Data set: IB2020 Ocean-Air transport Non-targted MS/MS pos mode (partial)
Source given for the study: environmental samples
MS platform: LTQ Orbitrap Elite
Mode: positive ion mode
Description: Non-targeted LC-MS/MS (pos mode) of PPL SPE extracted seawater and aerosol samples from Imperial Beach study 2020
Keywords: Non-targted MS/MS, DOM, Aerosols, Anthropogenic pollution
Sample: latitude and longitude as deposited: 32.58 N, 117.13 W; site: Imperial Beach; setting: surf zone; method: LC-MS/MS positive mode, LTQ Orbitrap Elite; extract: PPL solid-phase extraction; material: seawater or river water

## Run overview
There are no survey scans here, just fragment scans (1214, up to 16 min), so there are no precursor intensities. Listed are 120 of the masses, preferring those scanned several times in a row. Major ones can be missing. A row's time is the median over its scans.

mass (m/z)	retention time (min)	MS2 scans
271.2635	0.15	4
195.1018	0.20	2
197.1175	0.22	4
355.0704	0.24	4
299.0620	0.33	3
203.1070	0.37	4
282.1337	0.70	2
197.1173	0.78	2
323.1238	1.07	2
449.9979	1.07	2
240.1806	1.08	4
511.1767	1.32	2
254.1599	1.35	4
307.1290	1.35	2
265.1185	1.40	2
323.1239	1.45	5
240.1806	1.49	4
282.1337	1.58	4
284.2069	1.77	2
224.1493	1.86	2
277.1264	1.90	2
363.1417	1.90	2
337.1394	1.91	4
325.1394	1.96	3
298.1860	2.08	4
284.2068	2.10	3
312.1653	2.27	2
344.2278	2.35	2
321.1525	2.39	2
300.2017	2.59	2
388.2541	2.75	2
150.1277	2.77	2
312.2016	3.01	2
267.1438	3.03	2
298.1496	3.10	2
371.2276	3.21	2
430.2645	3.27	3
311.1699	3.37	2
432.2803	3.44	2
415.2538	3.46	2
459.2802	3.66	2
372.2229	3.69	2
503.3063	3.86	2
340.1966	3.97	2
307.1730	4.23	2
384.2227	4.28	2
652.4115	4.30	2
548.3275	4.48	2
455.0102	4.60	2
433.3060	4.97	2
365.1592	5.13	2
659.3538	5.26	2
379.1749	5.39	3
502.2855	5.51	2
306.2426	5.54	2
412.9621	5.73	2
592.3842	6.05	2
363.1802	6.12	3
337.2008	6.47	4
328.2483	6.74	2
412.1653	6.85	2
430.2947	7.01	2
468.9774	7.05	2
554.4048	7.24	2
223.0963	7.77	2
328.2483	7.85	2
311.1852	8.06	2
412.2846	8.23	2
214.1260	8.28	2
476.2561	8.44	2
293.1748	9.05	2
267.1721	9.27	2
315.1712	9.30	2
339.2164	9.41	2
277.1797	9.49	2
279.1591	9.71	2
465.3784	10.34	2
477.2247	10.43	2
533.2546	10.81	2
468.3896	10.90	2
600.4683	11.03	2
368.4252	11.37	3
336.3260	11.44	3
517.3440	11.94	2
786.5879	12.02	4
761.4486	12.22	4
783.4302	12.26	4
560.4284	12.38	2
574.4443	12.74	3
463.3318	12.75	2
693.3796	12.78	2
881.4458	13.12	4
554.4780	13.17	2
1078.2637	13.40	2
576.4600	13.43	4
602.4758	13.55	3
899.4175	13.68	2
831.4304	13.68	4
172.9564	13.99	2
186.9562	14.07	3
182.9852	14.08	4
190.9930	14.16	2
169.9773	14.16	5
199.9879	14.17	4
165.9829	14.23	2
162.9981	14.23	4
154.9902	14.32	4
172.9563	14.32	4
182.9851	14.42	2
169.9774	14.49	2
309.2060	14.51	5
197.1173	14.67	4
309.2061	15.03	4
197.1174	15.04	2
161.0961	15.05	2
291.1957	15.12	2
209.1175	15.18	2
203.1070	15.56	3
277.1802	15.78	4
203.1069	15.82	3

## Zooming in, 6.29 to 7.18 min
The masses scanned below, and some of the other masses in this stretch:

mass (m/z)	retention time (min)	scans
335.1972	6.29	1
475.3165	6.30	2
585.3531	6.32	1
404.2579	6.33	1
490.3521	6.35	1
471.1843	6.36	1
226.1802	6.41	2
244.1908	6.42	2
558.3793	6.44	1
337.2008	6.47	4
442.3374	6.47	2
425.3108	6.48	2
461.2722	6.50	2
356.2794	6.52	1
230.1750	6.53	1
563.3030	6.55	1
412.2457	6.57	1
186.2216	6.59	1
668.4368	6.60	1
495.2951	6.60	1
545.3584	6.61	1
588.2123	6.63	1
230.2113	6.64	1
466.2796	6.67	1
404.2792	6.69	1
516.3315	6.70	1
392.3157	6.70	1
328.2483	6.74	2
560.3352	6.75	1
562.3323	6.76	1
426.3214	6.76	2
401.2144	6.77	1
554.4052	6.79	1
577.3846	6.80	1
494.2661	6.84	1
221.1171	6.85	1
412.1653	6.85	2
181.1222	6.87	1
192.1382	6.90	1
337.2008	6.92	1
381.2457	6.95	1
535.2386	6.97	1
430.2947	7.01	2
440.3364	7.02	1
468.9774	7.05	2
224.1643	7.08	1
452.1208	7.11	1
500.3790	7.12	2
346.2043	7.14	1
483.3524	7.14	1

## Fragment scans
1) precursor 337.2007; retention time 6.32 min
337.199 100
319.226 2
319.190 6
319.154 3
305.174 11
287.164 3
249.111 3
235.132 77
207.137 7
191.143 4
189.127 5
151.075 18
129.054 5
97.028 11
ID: The ion is C19H29O5+. (p = 1.00).
Assigned peaks:
337.199 precursor
319.190 C19H27O4+ (H2O lost)
305.174 C18H25O4+ (CH4O lost)
235.132 C14H19O3+ (C5H10O2 lost)
207.137 C13H19O2+ (C6H10O3 lost)
191.143 C13H19O+ (C6H10O4 lost)
189.127 C13H17O+ (C6H12O4 lost)
151.075 C9H11O2+ (C10H18O3 lost)
129.054 C6H9O3+
97.028 C5H5O2+

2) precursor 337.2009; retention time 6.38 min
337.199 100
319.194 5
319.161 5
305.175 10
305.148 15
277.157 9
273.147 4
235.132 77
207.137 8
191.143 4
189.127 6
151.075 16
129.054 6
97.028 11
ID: Ion C19H29O5+, likely [M+H]+ of C19H28O5; structure open. (p = 0.76).
Assigned peaks:
337.199 precursor
273.147 C17H21O3+
235.132 C14H19O3+ (C5H10O2 lost)
207.137 C13H19O2+ (C6H10O3 lost)
191.143 C13H19O+ (C6H10O4 lost)
189.127 C13H17O+ (C6H12O4 lost)
151.075 C9H11O2+ (C10H18O3 lost)
129.054 C6H9O3+
97.028 C5H5O2+

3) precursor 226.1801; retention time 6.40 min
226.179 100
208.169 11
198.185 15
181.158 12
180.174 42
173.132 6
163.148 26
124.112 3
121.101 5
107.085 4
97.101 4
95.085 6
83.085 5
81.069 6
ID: The ion is C13H24NO2+. (p = 1.00).
Assigned peaks:
226.179 precursor
208.169 C13H22NO+ (H2O lost)
198.185 C12H24NO+ (CO lost)
181.158 C12H21O+ (CH3NO lost)
180.174 C12H22N+ (CH2O2 lost)
173.132 C13H17+ (2 H2O + NH3 lost)
163.148 C12H19+ (CH5NO2 lost)
124.112 C8H14N+ (C5H10O2 lost)
121.101 C9H13+ (C4H11NO2 lost)
107.085 C8H11+ (C5H13NO2 lost)
97.101 C7H13+ (C6H11NO2 lost)
95.085 C7H11+ (C6H13NO2 lost)
83.085 C6H11+ (C7H13NO2 lost)
81.069 C6H9+ (C7H15NO2 lost)

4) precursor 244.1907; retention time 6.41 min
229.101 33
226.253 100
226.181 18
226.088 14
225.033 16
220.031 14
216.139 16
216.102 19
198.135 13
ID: The ion is C13H26NO3+. A better scan would help confirm this.

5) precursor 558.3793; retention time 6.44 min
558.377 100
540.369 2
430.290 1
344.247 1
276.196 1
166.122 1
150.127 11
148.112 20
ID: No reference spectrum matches. Formula: undetermined. Small ions: 166.122 C10H16NO+, 150.127 C10H16N+, 148.112 C10H14N+.

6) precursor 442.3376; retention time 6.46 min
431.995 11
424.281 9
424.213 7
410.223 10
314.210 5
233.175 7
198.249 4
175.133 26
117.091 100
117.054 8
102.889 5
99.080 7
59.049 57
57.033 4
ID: [M+NH4]+ of C21H44O8, probably PPG (7), CC(O)COC(C)COC(C)COC(C)COC(C)COC(C)COC(C)CO. (p = 0.83).
Assigned peaks:
233.175 C12H25O4+
175.133 C9H19O3+
117.091 C6H13O2+
117.054 C5H9O3+
99.080 C6H11O+
59.049 C3H7O+
57.033 C3H5O+
Structure candidates for C21H44O8 [M+NH4]+, most likely first:
PPG (7), CC(O)COC(C)COC(C)COC(C)COC(C)COC(C)COC(C)CO (83%)
CC(O)COCC(C)OCC(C)OCC(C)OCC(C)OCC(C)OCC(C)O (3%)
something else (14%)

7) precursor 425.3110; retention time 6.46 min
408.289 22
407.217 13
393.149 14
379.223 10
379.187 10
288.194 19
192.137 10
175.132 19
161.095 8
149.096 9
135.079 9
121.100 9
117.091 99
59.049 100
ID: Comes out with scan 6, and together they fit one molecule, C21H44O8, as [M+NH4]+ there and [M+H]+ here. [M+H]+ of C21H44O8, probably PPG (7), CC(O)COC(C)COC(C)COC(C)COC(C)COC(C)COC(C)CO. (p = 0.83).
Assigned peaks:
175.132 C9H19O3+
161.095 C11H13O+
149.096 C10H13O+
135.079 C9H11O+
121.100 C9H13+
117.091 C6H13O2+
59.049 C3H7O+
Structure candidates for C21H44O8 [M+H]+, most likely first:
PPG (7), CC(O)COC(C)COC(C)COC(C)COC(C)COC(C)COC(C)CO (83%)
CC(O)COCC(C)OCC(C)OCC(C)OCC(C)OCC(C)OCC(C)O (8%)
something else (9%)

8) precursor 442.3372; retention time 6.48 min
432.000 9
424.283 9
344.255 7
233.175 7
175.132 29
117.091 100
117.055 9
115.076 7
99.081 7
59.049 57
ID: [M+NH4]+ of C21H44O8, probably PPG (7), CC(O)COC(C)COC(C)COC(C)COC(C)COC(C)COC(C)CO. (p = 0.84).
Assigned peaks:
233.175 C12H25O4+
175.132 C9H19O3+
117.091 C6H13O2+
117.055 C5H9O3+
115.076 C6H11O2+
99.081 C6H11O+
59.049 C3H7O+
Structure candidates for C21H44O8 [M+NH4]+, most likely first:
PPG (7), CC(O)COC(C)COC(C)COC(C)COC(C)COC(C)COC(C)CO (84%)
CC(O)COCC(C)OCC(C)OCC(C)OCC(C)OCC(C)OCC(C)O (3%)
something else (13%)

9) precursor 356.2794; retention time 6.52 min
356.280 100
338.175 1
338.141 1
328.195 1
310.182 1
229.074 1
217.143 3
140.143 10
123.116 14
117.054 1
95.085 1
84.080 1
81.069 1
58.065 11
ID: The ion is C20H38NO4+. (p = 1.00).
Assigned peaks:
356.280 precursor
217.143 C11H21O4+ (C9H17N lost)
140.143 C9H18N+
123.116 C9H15+
84.080 C5H10N+
81.069 C6H9+
58.065 C3H8N+

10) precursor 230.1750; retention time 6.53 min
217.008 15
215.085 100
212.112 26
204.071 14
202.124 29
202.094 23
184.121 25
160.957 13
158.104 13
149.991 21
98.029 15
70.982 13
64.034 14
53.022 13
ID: Best ion formula, uncertain: C12H24NO3+.

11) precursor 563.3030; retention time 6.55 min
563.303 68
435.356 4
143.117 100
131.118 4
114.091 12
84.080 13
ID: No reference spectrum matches. Formula: undetermined. Small ions: 143.117 C7H15N2O+, 114.091 C6H12NO+, 84.080 C5H10N+.

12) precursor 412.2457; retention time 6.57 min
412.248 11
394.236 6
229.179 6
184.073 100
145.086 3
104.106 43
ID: Level 3: LPC 10:0 | C18H38NO7P | [M+H]+.
Assigned peaks:
412.248 precursor
229.179 C13H25O3+ (C5H14NO4P lost)
184.073 C5H15NO4P+
104.106 C5H14NO+

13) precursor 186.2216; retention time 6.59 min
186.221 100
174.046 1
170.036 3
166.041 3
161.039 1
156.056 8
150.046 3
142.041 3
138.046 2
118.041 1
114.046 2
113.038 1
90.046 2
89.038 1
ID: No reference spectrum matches. Formula: undetermined.

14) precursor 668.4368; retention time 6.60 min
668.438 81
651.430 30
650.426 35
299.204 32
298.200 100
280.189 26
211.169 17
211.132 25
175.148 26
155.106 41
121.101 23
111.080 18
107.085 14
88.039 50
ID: The ion is C36H62NO10+. (p = 0.93).
Assigned peaks:
668.438 precursor
650.426 C36H60NO9+ (H2O lost)
298.200 C16H28NO4+
280.189 C16H26NO3+
211.169 C13H23O2+
211.132 C12H19O3+
175.148 C13H19+
155.106 C9H15O2+
121.101 C9H13+
111.080 C7H11O+
107.085 C8H11+
88.039 C3H6NO2+

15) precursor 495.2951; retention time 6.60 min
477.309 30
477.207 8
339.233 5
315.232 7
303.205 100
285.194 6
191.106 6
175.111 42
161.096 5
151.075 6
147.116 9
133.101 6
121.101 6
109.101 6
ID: Best ion formula, uncertain: C27H43O8+. A better scan would help confirm this.

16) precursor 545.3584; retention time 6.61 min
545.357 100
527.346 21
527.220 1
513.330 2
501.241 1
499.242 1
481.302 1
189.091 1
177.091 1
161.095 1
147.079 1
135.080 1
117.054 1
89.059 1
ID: Best ion formula, uncertain: C31H49N2O6+. A better scan would help confirm this. (p = 0.78).
Assigned peaks:
545.357 precursor
527.346 C31H47N2O5+ (H2O lost)
513.330 C30H45N2O5+ (CH4O lost)
177.091 C11H13O2+
161.095 C11H13O+
147.079 C10H11O+
135.080 C9H11O+
117.054 C5H9O3+

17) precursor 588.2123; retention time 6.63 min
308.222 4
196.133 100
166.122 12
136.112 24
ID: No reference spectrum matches. Ranked ion formulas (unconfirmed): C22H38NO17+, score 0.61. Assuming C22H38NO17+: fragments: 196.133 C11H18NO2+, 166.122 C10H16NO+, 136.112 C9H14N+.

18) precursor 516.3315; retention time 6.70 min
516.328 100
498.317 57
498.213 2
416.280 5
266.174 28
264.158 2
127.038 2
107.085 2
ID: Best ion formula, uncertain: C30H46NO6+. A better scan would help confirm this.

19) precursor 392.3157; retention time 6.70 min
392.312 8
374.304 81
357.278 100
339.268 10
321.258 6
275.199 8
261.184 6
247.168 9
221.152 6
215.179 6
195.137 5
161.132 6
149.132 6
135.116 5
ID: [M+H]+ of C24H41NO3; a weak lead is CC(CCC(=O)O)C1CCC2C3C(O)CC4CC(N)CCC4(C)C3CCC12C or something close to it. (p = 0.50).
Assigned peaks:
392.312 precursor
374.304 C24H40NO2+ (H2O lost)
357.278 C24H37O2+ (H2O + NH3 lost)
339.268 C24H35O+ (2 H2O + NH3 lost)
275.199 C18H27O2+ (C6H15NO lost)
261.184 C17H25O2+ (C7H17NO lost)
247.168 C16H23O2+ (C8H19NO lost)
221.152 C14H21O2+ (C10H21NO lost)
215.179 C16H23+ (C8H19NO3 lost)
195.137 C12H19O2+ (C12H23NO lost)
161.132 C12H17+
149.132 C11H17+
135.116 C10H15+
Structure candidates for C24H41NO3 [M+H]+, most likely first:
CC(CCC(=O)O)C1CCC2C3C(O)CC4CC(N)CCC4(C)C3CCC12C (11%)
CC(CCC(=O)O)C1CCC2C3CCC4CC(N)CCC4(C)C3CC(O)C12C (8%)
something else (81%)

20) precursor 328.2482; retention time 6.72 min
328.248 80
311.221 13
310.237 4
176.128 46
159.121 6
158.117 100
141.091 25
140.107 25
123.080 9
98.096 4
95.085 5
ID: [M+H]+ of C18H33NO4; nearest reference C1(=O)CC(O)C(CC(C)C)NC(=O)CCCCCCCC(C)O1, or a close isomer.
Assigned peaks:
328.248 precursor
310.237 C18H32NO3+ (H2O lost)
176.128 C8H18NO3+ (C10H16O lost)
158.117 C8H16NO2+ (C10H18O2 lost)
140.107 C8H14NO+ (C10H20O3 lost)
123.080 C8H11O+

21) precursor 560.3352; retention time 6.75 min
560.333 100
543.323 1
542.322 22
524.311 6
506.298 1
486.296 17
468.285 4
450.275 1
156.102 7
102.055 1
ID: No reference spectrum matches. Ranked ion formulas (unconfirmed): C28H51NO8P+, score 0.75; C33H47NNaO5+, score 0.23. If right, neutral C28H50NO8P, [M+H]+. Assuming C28H51NO8P+: fragments: 542.322 C28H49NO7P+, 524.311 C28H47NO6P+, 486.296 C25H45NO6P+, 468.285 C25H43NO5P+, 450.275 C25H41NO4P+, 156.102 C8H14NO2+. Losses from the precursor: H2O to 542.322.

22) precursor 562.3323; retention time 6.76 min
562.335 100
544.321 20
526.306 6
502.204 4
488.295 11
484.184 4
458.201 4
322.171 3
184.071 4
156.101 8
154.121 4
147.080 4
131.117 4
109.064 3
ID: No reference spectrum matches. Formula: undetermined. Losses from the precursor: H2O to 544.321. Small ions: 156.101 C8H14NO2+, 109.064 C7H9O+.

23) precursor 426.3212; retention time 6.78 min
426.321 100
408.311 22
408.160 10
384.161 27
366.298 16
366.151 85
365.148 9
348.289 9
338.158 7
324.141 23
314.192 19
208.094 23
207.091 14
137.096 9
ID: Ion C24H44NO5+, likely [M+H]+ of C24H43NO5; structure open. Much of the strong signal is not assigned to this ion.

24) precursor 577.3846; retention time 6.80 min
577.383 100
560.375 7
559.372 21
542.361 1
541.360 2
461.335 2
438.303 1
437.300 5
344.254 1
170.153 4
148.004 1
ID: Best ion formula, uncertain: C32H53N2O7+. (p = 0.66).
Assigned peaks:
577.383 precursor
559.372 C32H51N2O6+ (H2O lost)
541.360 C32H49N2O5+ (2 H2O lost)
461.335 C27H45N2O4+ (C5H8O3 lost)
437.300 C24H41N2O5+ (C8H12O2 lost)
170.153 C10H20NO+

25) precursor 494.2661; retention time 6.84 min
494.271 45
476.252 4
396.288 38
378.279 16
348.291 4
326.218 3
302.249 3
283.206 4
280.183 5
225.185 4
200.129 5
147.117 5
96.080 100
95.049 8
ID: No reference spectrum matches. Formula: undetermined. Losses from the precursor: H3PO4 to 396.288. Small ions: 96.080 C6H10N+, 95.049 C6H7O+.

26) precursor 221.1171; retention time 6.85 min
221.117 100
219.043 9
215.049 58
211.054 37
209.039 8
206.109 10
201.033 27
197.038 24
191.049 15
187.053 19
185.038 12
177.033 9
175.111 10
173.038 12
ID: Best ion formula, uncertain: C13H17O3+. This spectrum alone may not be enough to confirm it.

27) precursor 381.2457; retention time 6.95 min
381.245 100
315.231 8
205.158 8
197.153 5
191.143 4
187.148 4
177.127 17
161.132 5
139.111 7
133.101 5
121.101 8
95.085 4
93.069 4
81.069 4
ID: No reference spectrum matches. Ranked ion formulas (unconfirmed): C22H37O3S+, score 0.75. Assuming C22H37O3S+: peaks explained: 315.231 C21H31O2+, 205.158 C14H21O+, 197.153 C12H21O2+, 191.143 C13H19O+, 187.148 C14H19+, 177.127 C12H17O+, 161.132 C12H17+, 139.111 C9H15O+, 133.101 C10H13+, 121.101 C9H13+, 95.085 C7H11+, 93.069 C7H9+, 81.069 C6H9+.

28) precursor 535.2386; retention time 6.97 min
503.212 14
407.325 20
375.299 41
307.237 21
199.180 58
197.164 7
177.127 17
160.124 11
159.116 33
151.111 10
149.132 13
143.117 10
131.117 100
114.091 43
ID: Best ion formula, uncertain: C24H39O13+. This ion alone may not settle the call. Much of the strong signal is not assigned to this ion.

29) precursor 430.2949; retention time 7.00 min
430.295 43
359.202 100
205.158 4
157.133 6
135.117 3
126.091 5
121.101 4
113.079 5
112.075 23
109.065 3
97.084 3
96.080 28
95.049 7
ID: The ion is C26H40NO4+. A better scan would help confirm this.

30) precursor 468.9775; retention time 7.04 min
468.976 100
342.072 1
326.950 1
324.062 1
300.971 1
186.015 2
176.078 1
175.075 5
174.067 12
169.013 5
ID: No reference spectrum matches. Ranked ion formulas (unconfirmed): C15H11NaO14P+, score 0.41.

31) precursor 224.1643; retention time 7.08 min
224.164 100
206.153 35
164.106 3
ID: Ion C13H22NO2+, likely [M+H]+ of C13H21NO2; structure open. (p = 0.87).
Assigned peaks:
224.164 precursor
206.153 C13H20NO+ (H2O lost)
164.106 C10H14NO+ (C3H8O lost)

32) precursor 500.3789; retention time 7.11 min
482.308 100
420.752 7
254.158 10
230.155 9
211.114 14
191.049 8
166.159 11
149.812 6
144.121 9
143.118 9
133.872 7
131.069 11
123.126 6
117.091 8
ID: The ion is C24H54NO9+. A better scan would help confirm this.

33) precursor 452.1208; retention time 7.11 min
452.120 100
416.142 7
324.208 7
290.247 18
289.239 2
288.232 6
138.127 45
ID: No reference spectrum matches. Formula: undetermined. Losses from the precursor: HCl to 416.142. Small ions: 138.127 C9H16N+.

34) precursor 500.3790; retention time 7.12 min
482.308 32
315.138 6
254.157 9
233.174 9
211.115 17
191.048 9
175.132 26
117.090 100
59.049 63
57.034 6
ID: [M+NH4]+ of C24H50O9; best candidate, uncertain: PPG (8), CC(O)COC(C)COC(C)COC(C)COC(C)COC(C)COC(C)COC(C)CO. (p = 0.69).
Assigned peaks:
233.174 C12H25O4+
175.132 C9H19O3+
117.090 C6H13O2+
59.049 C3H7O+
57.034 C3H5O+
Structure candidates for C24H50O9 [M+NH4]+, most likely first:
PPG (8), CC(O)COC(C)COC(C)COC(C)COC(C)COC(C)COC(C)COC(C)CO (69%)
CC(O)COC(C)COC(C)COC(C)COCC(C)OCC(C)OCC(C)OCC(C)O (6%)
something else (25%)

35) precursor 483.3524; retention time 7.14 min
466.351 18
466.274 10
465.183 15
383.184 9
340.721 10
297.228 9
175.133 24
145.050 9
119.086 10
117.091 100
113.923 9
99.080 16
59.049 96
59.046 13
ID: [M+H]+ of C24H50O9; best candidate, uncertain: PPG (8), CC(O)COC(C)COC(C)COC(C)COC(C)COC(C)COC(C)COC(C)CO. (p = 0.52).
Assigned peaks:
175.133 C9H19O3+
145.050 C6H9O4+
119.086 C9H11+
117.091 C6H13O2+
99.080 C6H11O+
59.049 C3H7O+
Structure candidates for C24H50O9 [M+H]+, most likely first:
PPG (8), CC(O)COC(C)COC(C)COC(C)COC(C)COC(C)COC(C)COC(C)CO (52%)
something else (48%)

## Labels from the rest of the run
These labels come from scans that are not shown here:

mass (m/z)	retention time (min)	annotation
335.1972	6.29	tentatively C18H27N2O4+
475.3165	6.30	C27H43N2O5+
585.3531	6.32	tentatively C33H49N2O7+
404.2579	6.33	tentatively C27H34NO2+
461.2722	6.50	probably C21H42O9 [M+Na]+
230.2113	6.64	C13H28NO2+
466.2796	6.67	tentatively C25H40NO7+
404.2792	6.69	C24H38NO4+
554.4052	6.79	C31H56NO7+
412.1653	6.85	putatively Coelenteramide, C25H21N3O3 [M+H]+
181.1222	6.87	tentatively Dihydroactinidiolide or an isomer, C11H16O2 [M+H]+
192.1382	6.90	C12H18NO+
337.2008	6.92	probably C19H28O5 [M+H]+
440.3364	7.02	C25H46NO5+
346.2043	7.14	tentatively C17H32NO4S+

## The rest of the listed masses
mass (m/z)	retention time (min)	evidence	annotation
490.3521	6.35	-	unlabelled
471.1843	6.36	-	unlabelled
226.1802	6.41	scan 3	C13H24NO2+
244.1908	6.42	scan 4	probably C13H26NO3+
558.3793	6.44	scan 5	unlabelled
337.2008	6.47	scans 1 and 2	probably C19H28O5 [M+H]+
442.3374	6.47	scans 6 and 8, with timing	probably [M+NH4]+ of the molecule that gives 425.3108 (likely PPG (7)), usually a lab contaminant
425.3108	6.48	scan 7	likely PPG (7), C21H44O8 [M+H]+, usually a lab contaminant
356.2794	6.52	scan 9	C20H38NO4+
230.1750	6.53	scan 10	tentatively C12H24NO3+
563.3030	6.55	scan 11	unlabelled
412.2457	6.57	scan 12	LPC 10:0, C18H38NO7P [M+H]+
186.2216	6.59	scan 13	unlabelled
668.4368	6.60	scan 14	C36H62NO10+
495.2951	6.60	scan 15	tentatively C27H43O8+
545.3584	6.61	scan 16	tentatively C31H49N2O6+
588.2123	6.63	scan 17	unlabelled
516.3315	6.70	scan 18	tentatively C30H46NO6+
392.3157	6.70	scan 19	tentatively CC(CCC(=O)O)C1CCC2C3C(O)CC4CC(N)CCC4(C)C3CCC12C or an isomer, C24H41NO3 [M+H]+
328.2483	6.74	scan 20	tentatively CC(C)CC1NC(=O)CCCCCCCC(C)OC(=O)CC1O or an isomer, C18H33NO4 [M+H]+
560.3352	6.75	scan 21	unlabelled
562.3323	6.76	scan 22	unlabelled
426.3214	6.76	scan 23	probably C24H43NO5 [M+H]+ (the spectrum may be mixed)
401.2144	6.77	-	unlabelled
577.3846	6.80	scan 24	tentatively C32H53N2O7+
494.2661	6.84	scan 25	unlabelled
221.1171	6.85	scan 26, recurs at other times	tentatively C13H17O3+ (perhaps background, or a peak's tail)
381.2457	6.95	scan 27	unlabelled
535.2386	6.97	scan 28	tentatively C24H39O13+ (the spectrum may be mixed)
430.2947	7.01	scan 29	probably C26H40NO4+
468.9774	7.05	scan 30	unlabelled
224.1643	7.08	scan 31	probably C13H21NO2 [M+H]+
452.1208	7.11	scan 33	unlabelled
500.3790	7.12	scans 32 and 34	tentatively PPG (8), C24H50O9 [M+NH4]+, usually a lab contaminant
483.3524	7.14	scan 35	tentatively PPG (8), C24H50O9 [M+H]+, usually a lab contaminant

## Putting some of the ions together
- At 6.48 min, 2 masses probably come from one molecule, likely PPG (7) (C21H44O8), usually a lab contaminant: 425.3108 [M+H]+ and 442.3374 [M+NH4]+.